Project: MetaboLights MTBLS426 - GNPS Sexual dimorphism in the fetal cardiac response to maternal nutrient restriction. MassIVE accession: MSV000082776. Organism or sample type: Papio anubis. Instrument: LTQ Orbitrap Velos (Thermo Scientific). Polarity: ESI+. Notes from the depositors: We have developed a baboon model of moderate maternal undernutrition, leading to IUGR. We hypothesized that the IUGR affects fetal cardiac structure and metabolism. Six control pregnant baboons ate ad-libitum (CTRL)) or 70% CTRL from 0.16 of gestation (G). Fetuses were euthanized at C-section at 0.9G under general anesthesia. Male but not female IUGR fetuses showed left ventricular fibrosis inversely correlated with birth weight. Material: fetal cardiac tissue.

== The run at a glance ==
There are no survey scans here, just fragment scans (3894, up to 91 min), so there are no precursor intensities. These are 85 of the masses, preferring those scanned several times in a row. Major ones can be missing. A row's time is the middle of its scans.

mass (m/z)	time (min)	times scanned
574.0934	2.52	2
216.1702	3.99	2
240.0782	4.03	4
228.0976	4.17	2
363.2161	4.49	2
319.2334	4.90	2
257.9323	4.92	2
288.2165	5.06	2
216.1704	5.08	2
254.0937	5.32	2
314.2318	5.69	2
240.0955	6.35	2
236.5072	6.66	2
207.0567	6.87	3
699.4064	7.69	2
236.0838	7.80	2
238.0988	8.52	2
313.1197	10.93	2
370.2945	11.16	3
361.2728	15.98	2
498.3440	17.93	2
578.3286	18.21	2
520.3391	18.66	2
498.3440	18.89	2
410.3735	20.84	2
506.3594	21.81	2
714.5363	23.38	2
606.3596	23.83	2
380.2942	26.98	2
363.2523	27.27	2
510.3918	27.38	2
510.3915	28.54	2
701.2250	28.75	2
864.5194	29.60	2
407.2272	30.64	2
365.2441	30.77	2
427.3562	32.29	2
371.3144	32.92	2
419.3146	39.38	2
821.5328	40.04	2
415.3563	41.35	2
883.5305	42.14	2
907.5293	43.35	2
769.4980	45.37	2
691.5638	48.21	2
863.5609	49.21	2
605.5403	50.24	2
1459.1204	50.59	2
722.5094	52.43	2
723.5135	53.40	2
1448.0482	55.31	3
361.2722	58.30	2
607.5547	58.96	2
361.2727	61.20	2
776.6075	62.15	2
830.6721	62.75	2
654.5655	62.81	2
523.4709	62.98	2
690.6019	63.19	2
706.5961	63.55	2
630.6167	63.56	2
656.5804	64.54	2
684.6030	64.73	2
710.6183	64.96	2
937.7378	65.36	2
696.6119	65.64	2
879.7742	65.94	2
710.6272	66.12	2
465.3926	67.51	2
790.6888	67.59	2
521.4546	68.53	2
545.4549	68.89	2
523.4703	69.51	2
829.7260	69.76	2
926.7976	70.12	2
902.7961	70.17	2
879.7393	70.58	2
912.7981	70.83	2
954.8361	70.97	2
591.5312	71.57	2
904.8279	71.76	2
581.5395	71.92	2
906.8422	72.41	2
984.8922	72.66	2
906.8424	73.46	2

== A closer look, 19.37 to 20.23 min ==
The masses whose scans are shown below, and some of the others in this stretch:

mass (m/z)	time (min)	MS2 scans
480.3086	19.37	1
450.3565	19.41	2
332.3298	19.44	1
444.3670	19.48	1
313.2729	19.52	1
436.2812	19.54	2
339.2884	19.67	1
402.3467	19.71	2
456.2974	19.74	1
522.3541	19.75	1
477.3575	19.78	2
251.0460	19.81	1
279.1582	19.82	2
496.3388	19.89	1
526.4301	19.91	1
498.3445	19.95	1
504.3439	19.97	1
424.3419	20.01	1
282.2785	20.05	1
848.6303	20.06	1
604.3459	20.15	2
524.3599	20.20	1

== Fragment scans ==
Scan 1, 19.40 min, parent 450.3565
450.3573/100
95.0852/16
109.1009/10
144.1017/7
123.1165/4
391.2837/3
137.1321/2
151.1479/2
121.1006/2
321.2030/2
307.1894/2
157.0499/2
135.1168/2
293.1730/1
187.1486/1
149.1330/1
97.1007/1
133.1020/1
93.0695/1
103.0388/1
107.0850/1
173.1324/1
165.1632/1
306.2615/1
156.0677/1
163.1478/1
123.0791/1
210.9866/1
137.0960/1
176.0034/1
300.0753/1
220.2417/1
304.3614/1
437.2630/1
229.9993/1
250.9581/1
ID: Composition C27H48NO4+; not identified further.
Peak assignments: 450.3573 precursor | 391.2837 C24H39O4+ (C3H9N lost) | 307.1894 C18H27O4+ | 293.1730 C17H25O4+ | 187.1486 C14H19+ | 173.1324 C13H17+ | 165.1632 C12H21+ | 163.1478 C12H19+ | 157.0499 C7H9O4+ | 151.1479 C11H19+ | 149.1330 C11H17+ | 144.1017 C7H14NO2+ | 137.1321 C10H17+ | 137.0960 C9H13O+ | 135.1168 C10H15+ | 133.1020 C10H13+ | 123.1165 C9H15+ | 121.1006 C9H13+ | 109.1009 C8H13+ | 107.0850 C8H11+ | 103.0388 C4H7O3+ | 97.1007 C7H13+ | 95.0852 C7H11+ | 93.0695 C7H9+

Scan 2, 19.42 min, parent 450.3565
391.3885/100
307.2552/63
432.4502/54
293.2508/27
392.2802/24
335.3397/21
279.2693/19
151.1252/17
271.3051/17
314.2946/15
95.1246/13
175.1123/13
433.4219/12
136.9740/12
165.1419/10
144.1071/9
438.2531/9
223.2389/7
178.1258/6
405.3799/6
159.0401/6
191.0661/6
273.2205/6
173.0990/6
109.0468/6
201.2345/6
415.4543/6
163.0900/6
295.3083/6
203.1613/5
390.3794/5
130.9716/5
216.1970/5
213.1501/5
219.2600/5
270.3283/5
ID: Composition C27H48NO4+; not identified further. This scan alone may not settle the call. Some main peaks are unassigned, so the spectrum may be mixed.

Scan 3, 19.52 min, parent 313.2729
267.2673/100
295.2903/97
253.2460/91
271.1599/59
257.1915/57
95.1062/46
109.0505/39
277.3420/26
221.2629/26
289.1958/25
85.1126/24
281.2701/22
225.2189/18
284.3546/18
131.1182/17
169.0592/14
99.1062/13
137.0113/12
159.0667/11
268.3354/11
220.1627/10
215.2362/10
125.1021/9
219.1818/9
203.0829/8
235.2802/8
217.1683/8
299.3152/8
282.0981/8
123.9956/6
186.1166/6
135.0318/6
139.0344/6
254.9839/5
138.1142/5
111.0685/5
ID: Ion formula probably C19H37O3+. Some main peaks are unassigned, so the spectrum may be mixed.

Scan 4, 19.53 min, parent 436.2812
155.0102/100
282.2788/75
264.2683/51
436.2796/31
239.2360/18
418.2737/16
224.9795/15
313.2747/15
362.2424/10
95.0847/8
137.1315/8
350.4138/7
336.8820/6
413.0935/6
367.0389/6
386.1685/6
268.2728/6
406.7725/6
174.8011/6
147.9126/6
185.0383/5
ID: A weak lead: LPE O-16:2, C21H42NO6P, [M+H]+.
Peak assignments: 436.2796 precursor | 313.2747 C19H37O3+ | 282.2788 C18H36NO+ | 264.2683 C18H34N+ | 239.2360 C16H31O+ | 155.0102 C3H8O5P+ | 137.1315 C10H17+ | 95.0847 C7H11+

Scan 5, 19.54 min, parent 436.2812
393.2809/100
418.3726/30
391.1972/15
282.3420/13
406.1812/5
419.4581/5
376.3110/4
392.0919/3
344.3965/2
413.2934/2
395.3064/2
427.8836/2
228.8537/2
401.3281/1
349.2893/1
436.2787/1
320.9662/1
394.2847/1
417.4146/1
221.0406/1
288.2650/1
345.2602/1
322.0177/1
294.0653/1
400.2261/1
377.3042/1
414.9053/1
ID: Composition C21H43NO6P+; not identified further. This scan alone may not settle the call. Some main peaks are unassigned, so the spectrum may be mixed.

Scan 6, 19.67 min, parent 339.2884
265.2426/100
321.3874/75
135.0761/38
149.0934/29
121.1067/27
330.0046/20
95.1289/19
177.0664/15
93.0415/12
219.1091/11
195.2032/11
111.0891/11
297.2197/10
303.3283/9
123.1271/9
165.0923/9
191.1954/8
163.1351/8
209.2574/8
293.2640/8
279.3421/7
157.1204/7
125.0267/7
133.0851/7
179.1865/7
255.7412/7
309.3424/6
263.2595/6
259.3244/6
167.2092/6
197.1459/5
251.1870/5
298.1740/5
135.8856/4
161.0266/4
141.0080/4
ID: Composition C21H39O3+; not identified further. This scan alone may not settle the call. Some main peaks are unassigned, so the spectrum may be mixed.

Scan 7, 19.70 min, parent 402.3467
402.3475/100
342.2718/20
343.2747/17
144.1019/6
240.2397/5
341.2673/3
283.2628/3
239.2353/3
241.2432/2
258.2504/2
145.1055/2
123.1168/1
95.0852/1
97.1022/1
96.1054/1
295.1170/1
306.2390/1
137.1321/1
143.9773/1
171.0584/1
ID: Losses from the precursor: C3H9N to 343.2747. Fragments with one fitting formula: 144.1019 C7H14NO2+, 123.1168 C9H15+, 95.0852 C7H11+. No formula scored well. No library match.

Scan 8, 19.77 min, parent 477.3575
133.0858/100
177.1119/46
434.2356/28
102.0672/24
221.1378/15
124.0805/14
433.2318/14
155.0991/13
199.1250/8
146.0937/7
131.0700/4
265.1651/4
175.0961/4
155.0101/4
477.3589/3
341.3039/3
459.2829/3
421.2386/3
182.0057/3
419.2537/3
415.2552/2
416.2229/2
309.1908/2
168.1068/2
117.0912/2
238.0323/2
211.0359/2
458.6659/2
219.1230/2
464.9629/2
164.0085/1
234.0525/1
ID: Fragments with one fitting formula: 133.0858 C6H13O3+. Ranked ion formulas (unconfirmed): C29H49O5+, score 0.21. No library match.

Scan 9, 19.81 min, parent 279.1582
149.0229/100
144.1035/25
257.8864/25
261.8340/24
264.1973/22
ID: Likely formula C16H22O4 ([M+H]+, ion C16H23O4+). Class: Benzene and substituted derivatives.
Structure candidates for C16H22O4 [M+H]+, most likely first: Octyl hydrogen phthalate, CCCCCCCCOC(=O)c1ccccc1C(=O)O (0.26) | Dibutyl phthalate, CCCCOC(=O)c1ccccc1C(=O)OCCCC (0.04) | MEHP, CCCCC(CC)COC(=O)c1ccccc1C(=O)O (0.04) | other (0.66)
Peak assignments: 149.0229 C8H5O3+

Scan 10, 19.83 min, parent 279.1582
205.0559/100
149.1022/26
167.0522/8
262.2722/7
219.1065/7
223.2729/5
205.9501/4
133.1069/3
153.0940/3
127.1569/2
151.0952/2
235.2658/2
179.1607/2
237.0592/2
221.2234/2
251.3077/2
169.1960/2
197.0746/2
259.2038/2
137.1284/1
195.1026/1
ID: Composition C16H23O4+; not identified further. This scan alone may not settle the call. Some main peaks are unassigned, so the spectrum may be mixed.

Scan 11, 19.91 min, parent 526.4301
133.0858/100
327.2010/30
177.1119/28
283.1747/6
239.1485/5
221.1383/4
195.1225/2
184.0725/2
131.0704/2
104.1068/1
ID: Likely formula C27H56O8 ([M+NH4]+, ion C27H60NO8+). Class: Organooxygen compounds.
Structure candidates for C27H56O8 [M+NH4]+, most likely first: CCCCCCCCCCCCCOCCOCCOCCOCCOCCOCCOCCO (0.17) | CCCCCCCCCCCC(C)OCCOCCOCCOCCOCCOCCOCCO (in silico) (0.09) | other (0.74)
Peak assignments: 327.2010 C14H31O8+ | 283.1747 C12H27O7+ | 239.1485 C10H23O6+

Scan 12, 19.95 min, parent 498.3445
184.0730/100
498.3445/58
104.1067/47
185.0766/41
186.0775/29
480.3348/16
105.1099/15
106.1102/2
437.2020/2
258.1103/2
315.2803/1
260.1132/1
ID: Composition C24H51NO7P+; not identified further. Class: Glycerophospholipids. What was isolated is the M+2 isotope of that ion.

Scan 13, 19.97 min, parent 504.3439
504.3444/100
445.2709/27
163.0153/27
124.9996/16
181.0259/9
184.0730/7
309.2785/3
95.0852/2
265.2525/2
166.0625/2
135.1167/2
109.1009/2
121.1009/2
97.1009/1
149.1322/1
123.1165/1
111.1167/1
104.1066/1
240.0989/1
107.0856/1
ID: Likely the lipid LPC O-18:3 (C26H50NO6P, [M+H]+).
Peak assignments: 504.3444 precursor | 445.2709 C23H42O6P+ (C3H9N lost) | 309.2785 C20H37O2+ | 265.2525 C18H33O+ | 184.0730 C5H15NO4P+ | 181.0259 C5H10O5P+ | 166.0625 C5H13NO3P+ | 163.0153 C5H8O4P+ | 135.1167 C10H15+ | 124.9996 C2H6O4P+ | 121.1009 C9H13+ | 109.1009 C8H13+ | 97.1009 C7H13+ | 95.0852 C7H11+

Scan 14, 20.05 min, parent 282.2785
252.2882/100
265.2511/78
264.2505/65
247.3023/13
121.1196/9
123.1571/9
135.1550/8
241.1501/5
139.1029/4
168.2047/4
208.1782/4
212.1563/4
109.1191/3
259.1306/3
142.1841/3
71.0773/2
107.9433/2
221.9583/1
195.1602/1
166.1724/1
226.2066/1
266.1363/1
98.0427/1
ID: Ion formula probably C18H36NO+. Some main peaks are unassigned, so the spectrum may be mixed.

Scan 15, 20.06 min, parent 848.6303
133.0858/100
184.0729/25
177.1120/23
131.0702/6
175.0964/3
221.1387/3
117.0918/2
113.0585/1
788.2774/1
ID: Fragments with one fitting formula: 133.0858 C6H13O3+, 131.0702 C6H11O3+. No formula scored well. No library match.

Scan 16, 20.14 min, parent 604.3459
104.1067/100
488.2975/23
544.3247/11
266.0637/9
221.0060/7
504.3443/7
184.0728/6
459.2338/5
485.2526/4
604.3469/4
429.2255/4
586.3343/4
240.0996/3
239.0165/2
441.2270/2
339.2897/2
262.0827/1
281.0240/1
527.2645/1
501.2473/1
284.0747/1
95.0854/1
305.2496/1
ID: Losses from the precursor: C2H4O2 to 544.3247. Fragments with one fitting formula: 104.1067 C5H14NO+. No formula scored well. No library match.

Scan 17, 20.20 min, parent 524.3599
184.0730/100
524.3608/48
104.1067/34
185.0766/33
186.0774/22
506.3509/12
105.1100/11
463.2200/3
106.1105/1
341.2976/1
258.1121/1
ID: Ion formula probably C26H53NO7P+. What was isolated is the M+2 isotope of that ion.

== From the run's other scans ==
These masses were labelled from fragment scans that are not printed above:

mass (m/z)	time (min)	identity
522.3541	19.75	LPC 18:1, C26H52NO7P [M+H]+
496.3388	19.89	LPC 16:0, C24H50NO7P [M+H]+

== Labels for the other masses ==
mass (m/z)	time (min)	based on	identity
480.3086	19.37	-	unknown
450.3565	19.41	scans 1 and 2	C27H48NO4+
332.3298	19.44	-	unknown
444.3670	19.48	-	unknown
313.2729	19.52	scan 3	tentatively C19H37O3+ (the spectrum may be mixed)
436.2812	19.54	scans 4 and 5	tentatively LPE O-16:2, C21H42NO6P [M+H]+
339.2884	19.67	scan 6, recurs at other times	probably C21H39O3+ (the spectrum may be mixed) (perhaps background, or a peak's tail)
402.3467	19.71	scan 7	unknown
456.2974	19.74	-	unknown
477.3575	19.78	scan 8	unknown
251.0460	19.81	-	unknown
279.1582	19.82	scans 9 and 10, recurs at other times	probably C16H22O4 [M+H]+ (perhaps background, or a peak's tail)
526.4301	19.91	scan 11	probably C27H56O8 [M+NH4]+
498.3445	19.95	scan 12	perhaps an isotope peak of C24H51NO7P+
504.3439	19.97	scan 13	likely LPC O-18:3, C26H50NO6P [M+H]+
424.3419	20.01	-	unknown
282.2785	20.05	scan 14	tentatively C18H36NO+ (the spectrum may be mixed)
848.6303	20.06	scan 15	unknown
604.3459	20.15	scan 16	unknown
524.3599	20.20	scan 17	perhaps an isotope peak of C26H53NO7P+